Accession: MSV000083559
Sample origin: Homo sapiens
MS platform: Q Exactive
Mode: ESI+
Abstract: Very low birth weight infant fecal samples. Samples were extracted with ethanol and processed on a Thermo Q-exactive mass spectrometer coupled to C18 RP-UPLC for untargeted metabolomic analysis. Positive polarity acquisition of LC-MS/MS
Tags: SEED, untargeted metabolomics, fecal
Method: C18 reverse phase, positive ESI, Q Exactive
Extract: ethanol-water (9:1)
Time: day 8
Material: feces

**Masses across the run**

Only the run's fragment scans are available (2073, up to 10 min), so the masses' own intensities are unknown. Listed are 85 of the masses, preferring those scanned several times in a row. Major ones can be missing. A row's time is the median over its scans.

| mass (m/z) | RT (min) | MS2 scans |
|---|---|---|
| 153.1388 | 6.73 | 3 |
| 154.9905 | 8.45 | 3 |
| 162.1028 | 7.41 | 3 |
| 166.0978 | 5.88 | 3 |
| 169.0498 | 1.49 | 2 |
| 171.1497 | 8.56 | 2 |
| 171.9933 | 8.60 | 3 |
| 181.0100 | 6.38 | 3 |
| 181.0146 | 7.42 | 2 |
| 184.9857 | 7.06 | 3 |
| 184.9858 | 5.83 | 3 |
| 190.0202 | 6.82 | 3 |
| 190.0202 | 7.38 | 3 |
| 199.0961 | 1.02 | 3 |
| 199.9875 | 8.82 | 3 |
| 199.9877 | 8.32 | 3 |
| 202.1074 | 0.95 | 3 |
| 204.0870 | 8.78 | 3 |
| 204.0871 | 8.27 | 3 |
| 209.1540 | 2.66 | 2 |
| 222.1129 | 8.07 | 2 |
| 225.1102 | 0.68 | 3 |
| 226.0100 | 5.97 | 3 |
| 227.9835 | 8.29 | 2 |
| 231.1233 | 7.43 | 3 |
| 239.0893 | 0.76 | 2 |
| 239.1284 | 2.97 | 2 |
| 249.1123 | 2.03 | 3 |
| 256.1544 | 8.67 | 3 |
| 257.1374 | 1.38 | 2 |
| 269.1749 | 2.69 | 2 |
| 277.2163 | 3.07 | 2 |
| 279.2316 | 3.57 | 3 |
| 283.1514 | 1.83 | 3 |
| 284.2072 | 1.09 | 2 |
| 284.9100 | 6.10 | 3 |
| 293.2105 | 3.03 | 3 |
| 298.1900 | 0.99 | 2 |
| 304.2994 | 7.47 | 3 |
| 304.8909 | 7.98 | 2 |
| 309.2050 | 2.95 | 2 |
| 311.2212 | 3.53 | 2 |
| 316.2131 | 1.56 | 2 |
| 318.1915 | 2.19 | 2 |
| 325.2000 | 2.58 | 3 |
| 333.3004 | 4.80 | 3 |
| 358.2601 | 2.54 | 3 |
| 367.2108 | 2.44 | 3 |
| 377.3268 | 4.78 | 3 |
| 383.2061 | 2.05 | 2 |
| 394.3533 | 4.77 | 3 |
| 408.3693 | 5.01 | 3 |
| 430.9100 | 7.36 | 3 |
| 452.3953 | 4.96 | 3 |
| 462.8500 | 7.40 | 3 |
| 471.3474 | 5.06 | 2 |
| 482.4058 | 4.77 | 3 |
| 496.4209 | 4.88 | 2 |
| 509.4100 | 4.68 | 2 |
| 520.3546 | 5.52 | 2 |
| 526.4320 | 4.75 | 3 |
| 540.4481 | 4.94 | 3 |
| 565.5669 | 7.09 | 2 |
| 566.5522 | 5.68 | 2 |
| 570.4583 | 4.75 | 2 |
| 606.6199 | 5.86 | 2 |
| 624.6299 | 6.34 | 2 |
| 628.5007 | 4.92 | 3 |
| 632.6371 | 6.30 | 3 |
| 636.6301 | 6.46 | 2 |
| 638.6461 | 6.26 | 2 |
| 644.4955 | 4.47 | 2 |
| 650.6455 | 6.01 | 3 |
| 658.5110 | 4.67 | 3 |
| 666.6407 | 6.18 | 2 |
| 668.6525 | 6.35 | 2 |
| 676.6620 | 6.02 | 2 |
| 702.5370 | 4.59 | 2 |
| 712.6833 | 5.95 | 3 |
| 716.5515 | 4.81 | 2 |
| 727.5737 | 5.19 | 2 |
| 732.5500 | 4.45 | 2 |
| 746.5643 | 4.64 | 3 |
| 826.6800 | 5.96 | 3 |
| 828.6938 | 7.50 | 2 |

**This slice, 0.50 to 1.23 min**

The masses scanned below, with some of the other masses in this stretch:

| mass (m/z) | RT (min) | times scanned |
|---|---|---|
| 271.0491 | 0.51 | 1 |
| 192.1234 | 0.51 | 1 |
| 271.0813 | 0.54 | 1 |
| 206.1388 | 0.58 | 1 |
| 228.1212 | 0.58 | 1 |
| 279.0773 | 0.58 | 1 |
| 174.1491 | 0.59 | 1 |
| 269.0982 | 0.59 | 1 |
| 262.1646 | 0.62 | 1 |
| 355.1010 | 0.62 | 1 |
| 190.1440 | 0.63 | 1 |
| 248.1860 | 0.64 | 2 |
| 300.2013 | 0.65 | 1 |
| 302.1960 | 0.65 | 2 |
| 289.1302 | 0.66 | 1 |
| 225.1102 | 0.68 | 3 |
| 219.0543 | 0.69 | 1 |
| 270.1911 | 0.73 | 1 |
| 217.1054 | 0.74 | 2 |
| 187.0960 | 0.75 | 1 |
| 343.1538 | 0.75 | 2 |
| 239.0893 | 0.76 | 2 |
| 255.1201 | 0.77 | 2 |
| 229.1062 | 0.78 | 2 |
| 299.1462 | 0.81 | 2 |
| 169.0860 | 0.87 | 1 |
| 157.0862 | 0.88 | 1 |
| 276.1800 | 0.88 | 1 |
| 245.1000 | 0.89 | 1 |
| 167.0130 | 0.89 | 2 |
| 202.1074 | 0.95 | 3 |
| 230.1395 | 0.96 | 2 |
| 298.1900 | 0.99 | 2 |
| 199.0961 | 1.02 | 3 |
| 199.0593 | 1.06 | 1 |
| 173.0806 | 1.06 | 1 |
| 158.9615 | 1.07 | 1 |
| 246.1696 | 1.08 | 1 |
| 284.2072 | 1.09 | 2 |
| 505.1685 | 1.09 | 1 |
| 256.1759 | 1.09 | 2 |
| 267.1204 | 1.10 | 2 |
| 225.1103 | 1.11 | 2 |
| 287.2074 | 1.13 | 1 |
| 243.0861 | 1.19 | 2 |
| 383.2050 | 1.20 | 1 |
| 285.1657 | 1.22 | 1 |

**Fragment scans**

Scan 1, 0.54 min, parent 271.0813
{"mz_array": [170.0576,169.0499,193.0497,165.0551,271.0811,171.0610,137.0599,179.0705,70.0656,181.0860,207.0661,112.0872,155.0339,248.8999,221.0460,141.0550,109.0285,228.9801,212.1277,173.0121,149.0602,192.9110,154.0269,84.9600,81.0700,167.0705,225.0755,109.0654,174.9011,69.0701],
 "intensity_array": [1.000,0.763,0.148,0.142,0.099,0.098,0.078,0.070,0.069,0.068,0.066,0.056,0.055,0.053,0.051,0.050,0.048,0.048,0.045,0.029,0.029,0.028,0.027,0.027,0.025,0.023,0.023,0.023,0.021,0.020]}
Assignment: Tentative composition C12H15O7+.
Peaks: 109.0285 = C6H5O2+ | 137.0599 = C8H9O2+ | 141.0550 = C7H9O3+ | 155.0339 = C7H7O4+ | 165.0551 = C9H9O3+ | 169.0499 = C8H9O4+ | 170.0576 = C8H10O4+• | 179.0705 = C10H11O3+ (loss of C2H4O4) | 181.0860 = C10H13O3+ (loss of C2H2O4) | 193.0497 = C10H9O4+ (loss of C2H6O3) | 207.0661 = C11H11O4+ (loss of CH2O2 + H2O) | 221.0460 = C11H9O5+ | 271.0811 = C12H15O7+ (precursor)

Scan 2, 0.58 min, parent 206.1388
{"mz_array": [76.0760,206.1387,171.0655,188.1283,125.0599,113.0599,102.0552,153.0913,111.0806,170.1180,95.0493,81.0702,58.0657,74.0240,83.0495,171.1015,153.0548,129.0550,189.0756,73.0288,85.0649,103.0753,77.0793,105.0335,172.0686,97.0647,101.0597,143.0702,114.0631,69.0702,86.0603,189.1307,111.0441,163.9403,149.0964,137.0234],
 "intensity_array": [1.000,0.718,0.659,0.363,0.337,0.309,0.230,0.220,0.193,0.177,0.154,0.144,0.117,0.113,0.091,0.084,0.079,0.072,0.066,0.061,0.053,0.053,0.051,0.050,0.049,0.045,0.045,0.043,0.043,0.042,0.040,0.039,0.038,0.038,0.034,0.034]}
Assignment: [M+H]+ of C9H19NO4; probably Dexpanthenol, CC(C)(CO)C(O)C(=O)NCCCO or a near isomer.
Chance of each structure for C9H19NO4 [M+H]+: Dexpanthenol, CC(C)(CO)C(O)C(=O)NCCCO (0.35) | CC(C)(CO)C(O)C(=O)OCCCN (in silico) (0.03) | something else (0.62)
Peaks: 58.0657 = C3H8N+ | 69.0702 = C5H9+ | 73.0288 = C3H5O2+ | 74.0240 = C2H4NO2+ | 76.0760 = C3H10NO+ | 81.0702 = C6H9+ | 83.0495 = C5H7O+ | 85.0649 = C5H9O+ | 86.0603 = C4H8NO+ | 95.0493 = C6H7O+ | 97.0647 = C6H9O+ | 101.0597 = C5H9O2+ | 102.0552 = C4H8NO2+ | 103.0753 = C5H11O2+ | 105.0335 = C7H5O+ | 111.0806 = C7H11O+ | 113.0599 = C6H9O2+ | 125.0599 = C7H9O2+ | 129.0550 = C6H9O3+ | 143.0702 = C7H11O3+ | 153.0913 = C9H13O2+ (loss of 2 H2O + NH3) | 170.1180 = C9H16NO2+ (loss of 2 H2O) | 171.1015 = C9H15O3+ (loss of H2O + NH3) | 188.1283 = C9H18NO3+ (loss of H2O) | 206.1387 = C9H20NO4+ (precursor)

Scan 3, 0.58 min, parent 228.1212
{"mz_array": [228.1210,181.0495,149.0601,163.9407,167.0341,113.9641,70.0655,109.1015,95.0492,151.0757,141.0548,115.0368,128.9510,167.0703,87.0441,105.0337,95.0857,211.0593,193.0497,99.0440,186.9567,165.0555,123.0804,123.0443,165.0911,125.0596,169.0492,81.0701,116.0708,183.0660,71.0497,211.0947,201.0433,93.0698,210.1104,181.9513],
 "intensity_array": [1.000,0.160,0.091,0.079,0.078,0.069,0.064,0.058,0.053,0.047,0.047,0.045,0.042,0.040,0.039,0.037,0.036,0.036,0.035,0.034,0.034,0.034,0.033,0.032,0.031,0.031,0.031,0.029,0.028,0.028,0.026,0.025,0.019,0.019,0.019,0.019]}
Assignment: Appears at about the same time as scan 2, and together they fit one molecule, C9H19NO4, as [M+H]+ there and [M+Na]+ here. So this ion is probably C9H19NNaO4+.

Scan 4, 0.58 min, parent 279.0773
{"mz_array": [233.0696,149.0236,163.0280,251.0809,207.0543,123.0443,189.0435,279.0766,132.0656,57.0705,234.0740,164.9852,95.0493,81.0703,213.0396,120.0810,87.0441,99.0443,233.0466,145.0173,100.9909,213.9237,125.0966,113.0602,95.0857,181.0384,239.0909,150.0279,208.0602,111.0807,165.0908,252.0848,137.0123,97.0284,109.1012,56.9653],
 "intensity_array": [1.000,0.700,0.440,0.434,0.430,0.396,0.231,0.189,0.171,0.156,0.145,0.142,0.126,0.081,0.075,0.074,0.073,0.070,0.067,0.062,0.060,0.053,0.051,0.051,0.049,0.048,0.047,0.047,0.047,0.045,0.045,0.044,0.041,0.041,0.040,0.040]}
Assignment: Fragments with one fitting formula: 132.0656 C5H10NO3+, 125.0966 C8H13O+, 113.0602 C6H9O2+, 87.0441 C4H7O2+, 81.0703 C6H9+, 57.0705 C4H9+. No confident formula. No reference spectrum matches.

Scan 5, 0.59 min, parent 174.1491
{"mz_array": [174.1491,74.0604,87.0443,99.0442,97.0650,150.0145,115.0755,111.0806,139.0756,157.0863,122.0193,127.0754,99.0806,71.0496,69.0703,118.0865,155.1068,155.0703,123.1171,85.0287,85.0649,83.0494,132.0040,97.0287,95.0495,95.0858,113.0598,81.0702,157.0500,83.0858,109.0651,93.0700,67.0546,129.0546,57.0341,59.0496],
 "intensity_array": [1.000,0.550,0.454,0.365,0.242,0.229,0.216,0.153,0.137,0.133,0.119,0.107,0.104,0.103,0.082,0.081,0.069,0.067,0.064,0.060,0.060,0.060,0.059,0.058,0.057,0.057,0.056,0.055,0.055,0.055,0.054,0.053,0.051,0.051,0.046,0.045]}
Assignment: Tentatively CC1(C)CC(O)CC(C)(C)N1O (C9H19NO2, [M+H]+).
Chance of each structure for C9H19NO2 [M+H]+: CC1(C)CC(O)CC(C)(C)N1O (0.55) | 3,3,7,7-tetramethyloxazepan-5-ol, CC1(C)CC(O)CC(C)(C)ON1 (0.03) | something else (0.42)
Peaks: 57.0341 = C3H5O+ | 59.0496 = C3H7O+ | 67.0546 = C5H7+ | 69.0703 = C5H9+ | 71.0496 = C4H7O+ | 74.0604 = C3H8NO+ | 81.0702 = C6H9+ | 83.0494 = C5H7O+ | 83.0858 = C6H11+ (loss of C3H9NO2) | 85.0287 = C4H5O2+ | 85.0649 = C5H9O+ (loss of C4H11NO) | 87.0443 = C4H7O2+ (loss of C5H13N) | 93.0700 = C7H9+ | 95.0495 = C6H7O+ | 95.0858 = C7H11+ | 97.0650 = C6H9O+ | 99.0806 = C6H11O+ (loss of C3H9NO) | 111.0806 = C7H11O+ | 115.0755 = C6H11O2+ (loss of C3H9N) | 118.0865 = C5H12NO2+ (loss of C4H8) | 174.1491 = C9H20NO2+ (precursor)

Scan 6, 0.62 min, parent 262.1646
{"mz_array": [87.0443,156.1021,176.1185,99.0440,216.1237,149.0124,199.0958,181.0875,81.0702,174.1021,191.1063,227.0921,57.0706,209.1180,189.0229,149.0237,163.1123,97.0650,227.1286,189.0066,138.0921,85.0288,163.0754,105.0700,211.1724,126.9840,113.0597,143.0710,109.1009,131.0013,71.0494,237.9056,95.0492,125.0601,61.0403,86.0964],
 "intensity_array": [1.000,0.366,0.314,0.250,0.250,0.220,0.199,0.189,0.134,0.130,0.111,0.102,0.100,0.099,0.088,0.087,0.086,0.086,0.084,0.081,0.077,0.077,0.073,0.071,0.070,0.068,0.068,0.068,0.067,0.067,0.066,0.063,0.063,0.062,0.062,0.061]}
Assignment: Tentative composition C12H24NO5+.
Peaks: 57.0706 = C4H9+ | 71.0494 = C4H7O+ | 81.0702 = C6H9+ | 85.0288 = C4H5O2+ | 87.0443 = C4H7O2+ | 95.0492 = C6H7O+ | 97.0650 = C6H9O+ | 99.0440 = C5H7O2+ | 105.0700 = C8H9+ | 109.1009 = C8H13+ | 113.0597 = C6H9O2+ | 125.0601 = C7H9O2+ | 143.0710 = C7H11O3+ | 156.1021 = C8H14NO2+ | 163.0754 = C10H11O2+ | 163.1123 = C11H15O+ | 191.1063 = C12H15O2+ | 199.0958 = C10H15O4+ | 209.1180 = C12H17O3+ (loss of 2 H2O + NH3) | 216.1237 = C10H18NO4+ (loss of C2H6O) | 227.1286 = C12H19O4+ (loss of H2O + NH3)

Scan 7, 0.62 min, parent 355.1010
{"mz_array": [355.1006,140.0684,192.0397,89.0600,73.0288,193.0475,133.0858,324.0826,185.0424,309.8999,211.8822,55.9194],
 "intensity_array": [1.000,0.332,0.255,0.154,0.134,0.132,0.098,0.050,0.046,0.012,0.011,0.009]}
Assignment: Tentative composition C14H20NaO9+.
Peaks: 73.0288 = C3H5O2+ | 89.0600 = C4H9O2+ | 133.0858 = C6H13O3+ | 185.0424 = C6H10NaO5+ | 192.0397 = C8H9NaO4+• | 193.0475 = C8H10NaO4+ | 324.0826 = C13H17NaO8+• | 355.1006 = C14H20NaO9+ (precursor)

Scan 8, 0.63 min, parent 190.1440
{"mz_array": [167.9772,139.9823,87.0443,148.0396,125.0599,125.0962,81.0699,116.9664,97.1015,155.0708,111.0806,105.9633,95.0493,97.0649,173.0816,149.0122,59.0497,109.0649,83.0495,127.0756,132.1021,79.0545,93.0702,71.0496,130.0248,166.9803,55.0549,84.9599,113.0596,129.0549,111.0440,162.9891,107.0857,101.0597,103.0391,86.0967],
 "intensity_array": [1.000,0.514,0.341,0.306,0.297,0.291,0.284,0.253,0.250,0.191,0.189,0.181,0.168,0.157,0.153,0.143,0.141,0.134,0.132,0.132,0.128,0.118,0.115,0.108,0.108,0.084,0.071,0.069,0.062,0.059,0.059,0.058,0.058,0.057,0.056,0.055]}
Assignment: Tentative composition C9H20NO3+.

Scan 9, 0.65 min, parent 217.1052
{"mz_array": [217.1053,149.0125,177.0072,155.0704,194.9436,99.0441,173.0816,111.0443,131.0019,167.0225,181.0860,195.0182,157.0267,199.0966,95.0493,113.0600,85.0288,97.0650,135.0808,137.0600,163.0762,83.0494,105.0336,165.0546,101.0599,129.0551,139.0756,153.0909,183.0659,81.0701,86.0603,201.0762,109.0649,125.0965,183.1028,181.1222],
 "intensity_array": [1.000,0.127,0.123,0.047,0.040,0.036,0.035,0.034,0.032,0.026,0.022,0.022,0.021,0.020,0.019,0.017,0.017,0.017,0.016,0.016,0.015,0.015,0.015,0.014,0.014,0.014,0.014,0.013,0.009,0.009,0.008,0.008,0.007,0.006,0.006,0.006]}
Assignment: Tentative composition C9H14N4NaO+. A better scan would help confirm this.

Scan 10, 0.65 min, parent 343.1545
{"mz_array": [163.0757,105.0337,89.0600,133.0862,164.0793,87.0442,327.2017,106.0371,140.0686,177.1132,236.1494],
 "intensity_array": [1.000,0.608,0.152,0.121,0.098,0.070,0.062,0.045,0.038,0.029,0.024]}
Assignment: Tentatively Di(propylene glycol) dibenzoate, CC(COCC(C)OC(=O)c1ccccc1)OC(=O)c1ccccc1 (C20H22O5, [M+H]+). Class: Benzene and substituted derivatives.
Chance of each structure for C20H22O5 [M+H]+: Di(propylene glycol) dibenzoate, CC(COCC(C)OC(=O)c1ccccc1)OC(=O)c1ccccc1 (0.60) | 2-(2-benzoyloxypropoxy)propyl benzoate, CC(COC(=O)c1ccccc1)OCC(C)OC(=O)c1ccccc1 (0.11) | 3-(3-benzoyloxypropoxy)propyl benzoate, O=C(OCCCOCCCOC(=O)c1ccccc1)c1ccccc1 (0.10) | 2-(1-benzoyloxypropan-2-yloxy)propyl benzoate, CC(COC(=O)c1ccccc1)OC(C)COC(=O)c1ccccc1 (0.09) | something else (0.10)
Peaks: 87.0442 = C4H7O2+ | 105.0337 = C7H5O+ | 163.0757 = C10H11O2+

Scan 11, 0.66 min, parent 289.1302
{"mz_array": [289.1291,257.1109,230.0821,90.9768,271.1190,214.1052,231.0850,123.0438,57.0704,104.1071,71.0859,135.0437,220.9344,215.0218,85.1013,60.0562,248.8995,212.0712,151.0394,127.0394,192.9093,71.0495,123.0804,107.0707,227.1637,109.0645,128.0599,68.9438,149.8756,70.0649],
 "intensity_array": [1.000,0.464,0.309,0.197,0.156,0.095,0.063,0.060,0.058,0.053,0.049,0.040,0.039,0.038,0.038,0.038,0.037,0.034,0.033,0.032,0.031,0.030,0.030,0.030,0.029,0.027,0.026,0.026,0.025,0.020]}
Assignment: Tentative composition C14H17N4O3+. A better scan would help confirm this.

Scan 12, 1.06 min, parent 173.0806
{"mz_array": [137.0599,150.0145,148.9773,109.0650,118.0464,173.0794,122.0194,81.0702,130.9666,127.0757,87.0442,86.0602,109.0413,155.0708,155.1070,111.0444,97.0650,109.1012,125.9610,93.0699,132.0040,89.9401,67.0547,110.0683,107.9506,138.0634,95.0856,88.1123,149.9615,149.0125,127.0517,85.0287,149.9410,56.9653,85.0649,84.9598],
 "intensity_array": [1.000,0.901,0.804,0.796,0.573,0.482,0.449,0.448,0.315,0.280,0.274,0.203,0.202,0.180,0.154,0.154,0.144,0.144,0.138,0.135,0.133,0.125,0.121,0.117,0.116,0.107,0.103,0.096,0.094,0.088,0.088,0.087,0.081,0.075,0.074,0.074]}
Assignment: Composition C8H13O4+; not identified further. A better scan would help confirm this. Some main peaks are unassigned, so the spectrum may be mixed.

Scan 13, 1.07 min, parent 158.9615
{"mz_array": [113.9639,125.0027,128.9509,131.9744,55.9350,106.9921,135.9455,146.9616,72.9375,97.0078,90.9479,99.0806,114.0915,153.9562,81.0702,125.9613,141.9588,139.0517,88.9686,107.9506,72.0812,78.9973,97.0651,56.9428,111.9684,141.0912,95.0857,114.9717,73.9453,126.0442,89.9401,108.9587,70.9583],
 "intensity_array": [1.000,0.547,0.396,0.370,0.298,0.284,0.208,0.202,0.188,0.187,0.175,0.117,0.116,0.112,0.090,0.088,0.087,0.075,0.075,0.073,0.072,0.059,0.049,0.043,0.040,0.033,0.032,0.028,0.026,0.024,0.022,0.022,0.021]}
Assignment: Likely salt cluster ion.

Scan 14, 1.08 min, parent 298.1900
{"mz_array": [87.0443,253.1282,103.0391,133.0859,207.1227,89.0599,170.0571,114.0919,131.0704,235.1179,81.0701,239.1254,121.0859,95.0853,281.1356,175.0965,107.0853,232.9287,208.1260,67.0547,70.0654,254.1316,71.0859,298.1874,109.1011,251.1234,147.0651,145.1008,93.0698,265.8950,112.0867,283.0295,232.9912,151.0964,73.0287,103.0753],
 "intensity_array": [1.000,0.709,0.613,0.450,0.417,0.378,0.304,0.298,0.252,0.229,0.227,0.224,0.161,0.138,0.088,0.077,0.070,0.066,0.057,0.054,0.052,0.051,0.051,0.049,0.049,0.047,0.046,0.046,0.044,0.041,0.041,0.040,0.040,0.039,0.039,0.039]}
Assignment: Fragments with one fitting formula: 121.0859 C5H13O3+, 114.0919 C6H12NO+, 107.0853 C8H11+, 95.0853 C7H11+, 89.0599 C4H9O2+, 87.0443 C4H7O2+, 81.0701 C6H9+, 71.0859 C5H11+, 70.0654 C4H8N+, 67.0547 C5H7+. Often a marker: 89.0599 (polyethylene glycol unit); isomers are possible. No confident formula. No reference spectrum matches.

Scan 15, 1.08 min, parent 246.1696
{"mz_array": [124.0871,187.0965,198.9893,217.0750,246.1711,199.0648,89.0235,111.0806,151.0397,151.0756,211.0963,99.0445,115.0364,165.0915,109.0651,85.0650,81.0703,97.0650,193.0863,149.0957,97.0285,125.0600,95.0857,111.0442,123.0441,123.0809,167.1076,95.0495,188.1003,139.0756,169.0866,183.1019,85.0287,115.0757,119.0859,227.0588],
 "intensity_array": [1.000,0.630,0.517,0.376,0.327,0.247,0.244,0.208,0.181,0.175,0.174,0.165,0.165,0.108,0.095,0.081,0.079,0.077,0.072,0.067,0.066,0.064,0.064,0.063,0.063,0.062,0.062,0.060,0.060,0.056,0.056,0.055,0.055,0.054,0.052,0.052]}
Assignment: Likely formula C12H24NO4 ([M]+, ion C12H24NO4+).

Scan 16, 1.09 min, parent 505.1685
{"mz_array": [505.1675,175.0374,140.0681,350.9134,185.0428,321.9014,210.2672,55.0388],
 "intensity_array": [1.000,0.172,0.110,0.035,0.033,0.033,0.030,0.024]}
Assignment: Composition C23H30NaO11+; not identified further. A better scan would help confirm this.

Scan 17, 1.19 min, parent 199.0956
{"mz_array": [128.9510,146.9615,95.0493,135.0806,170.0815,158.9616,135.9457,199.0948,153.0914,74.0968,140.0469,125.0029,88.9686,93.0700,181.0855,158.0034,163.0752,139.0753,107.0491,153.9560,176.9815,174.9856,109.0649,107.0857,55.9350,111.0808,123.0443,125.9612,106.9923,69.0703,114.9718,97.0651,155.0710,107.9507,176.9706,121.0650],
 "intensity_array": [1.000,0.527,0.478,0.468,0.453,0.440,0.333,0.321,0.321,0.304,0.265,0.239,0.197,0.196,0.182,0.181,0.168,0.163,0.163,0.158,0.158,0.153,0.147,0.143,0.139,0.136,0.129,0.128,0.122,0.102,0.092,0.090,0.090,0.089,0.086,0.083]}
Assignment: Composition C10H15O4+; not identified further. A better scan would help confirm this. Some main peaks are unassigned, so the spectrum may be mixed.

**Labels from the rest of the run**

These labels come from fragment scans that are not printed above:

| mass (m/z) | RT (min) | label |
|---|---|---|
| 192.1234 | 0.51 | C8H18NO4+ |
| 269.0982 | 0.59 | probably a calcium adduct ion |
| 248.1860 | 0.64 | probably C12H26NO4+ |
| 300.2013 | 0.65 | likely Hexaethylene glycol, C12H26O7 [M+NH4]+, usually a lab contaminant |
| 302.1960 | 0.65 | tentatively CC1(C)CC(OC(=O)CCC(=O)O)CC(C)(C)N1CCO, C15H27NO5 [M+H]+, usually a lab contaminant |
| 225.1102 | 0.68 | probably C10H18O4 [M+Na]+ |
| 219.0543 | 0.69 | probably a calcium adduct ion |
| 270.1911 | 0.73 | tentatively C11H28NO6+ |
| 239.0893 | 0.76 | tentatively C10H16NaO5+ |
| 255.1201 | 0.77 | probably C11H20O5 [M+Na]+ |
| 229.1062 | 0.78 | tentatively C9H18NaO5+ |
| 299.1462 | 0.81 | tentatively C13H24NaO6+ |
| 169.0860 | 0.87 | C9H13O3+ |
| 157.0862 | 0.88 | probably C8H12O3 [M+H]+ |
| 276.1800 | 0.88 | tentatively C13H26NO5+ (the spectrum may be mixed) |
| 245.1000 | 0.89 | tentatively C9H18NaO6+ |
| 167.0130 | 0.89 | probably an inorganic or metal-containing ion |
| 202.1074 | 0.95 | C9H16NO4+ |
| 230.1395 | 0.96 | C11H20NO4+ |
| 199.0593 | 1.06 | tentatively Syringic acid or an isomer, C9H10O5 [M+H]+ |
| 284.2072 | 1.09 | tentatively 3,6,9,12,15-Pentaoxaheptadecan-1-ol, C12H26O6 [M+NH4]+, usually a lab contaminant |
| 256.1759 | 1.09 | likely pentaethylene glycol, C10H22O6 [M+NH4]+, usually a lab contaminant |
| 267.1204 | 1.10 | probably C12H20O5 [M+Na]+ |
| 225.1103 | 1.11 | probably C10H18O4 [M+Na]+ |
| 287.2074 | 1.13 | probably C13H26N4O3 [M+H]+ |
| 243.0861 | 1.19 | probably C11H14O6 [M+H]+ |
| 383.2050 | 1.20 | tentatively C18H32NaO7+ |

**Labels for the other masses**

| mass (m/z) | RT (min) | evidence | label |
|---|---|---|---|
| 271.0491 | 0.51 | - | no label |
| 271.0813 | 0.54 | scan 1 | tentatively C12H15O7+ |
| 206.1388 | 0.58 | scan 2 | likely Dexpanthenol or an isomer, C9H19NO4 [M+H]+ |
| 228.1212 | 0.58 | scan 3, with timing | probably [M+Na]+ of the molecule that gives 206.1388 (likely Dexpanthenol or an isomer) |
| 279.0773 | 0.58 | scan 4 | no label |
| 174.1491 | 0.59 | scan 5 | tentatively CC1(C)CC(O)CC(C)(C)N1O, C9H19NO2 [M+H]+ |
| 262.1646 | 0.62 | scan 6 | tentatively C12H24NO5+ |
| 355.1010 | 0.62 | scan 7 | tentatively C14H20NaO9+ |
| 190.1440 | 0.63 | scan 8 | tentatively C9H20NO3+ |
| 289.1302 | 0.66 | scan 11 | tentatively C14H17N4O3+ |
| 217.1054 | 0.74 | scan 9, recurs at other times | tentatively C9H14N4NaO+ (perhaps background, or a peak's tail) |
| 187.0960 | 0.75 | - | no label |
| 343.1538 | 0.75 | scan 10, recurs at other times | tentatively Di(propylene glycol) dibenzoate, C20H22O5 [M+H]+, usually a lab contaminant (perhaps background, or a peak's tail) |
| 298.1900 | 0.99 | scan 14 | no label |
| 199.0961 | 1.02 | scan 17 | probably C10H15O4+ (the spectrum may be mixed) |
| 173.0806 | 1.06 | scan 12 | probably C8H13O4+ (the spectrum may be mixed) |
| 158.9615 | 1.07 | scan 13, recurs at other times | probably a salt cluster ion (perhaps background, or a peak's tail) |
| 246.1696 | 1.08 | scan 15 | probably C12H24NO4 [M]+ |
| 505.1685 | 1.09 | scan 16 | probably C23H30NaO11+ |
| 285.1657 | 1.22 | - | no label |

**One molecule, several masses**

- At 0.58 min, 2 masses probably come from one molecule, likely Dexpanthenol or an isomer (C9H19NO4): 206.1388 [M+H]+ and 228.1212 [M+Na]+.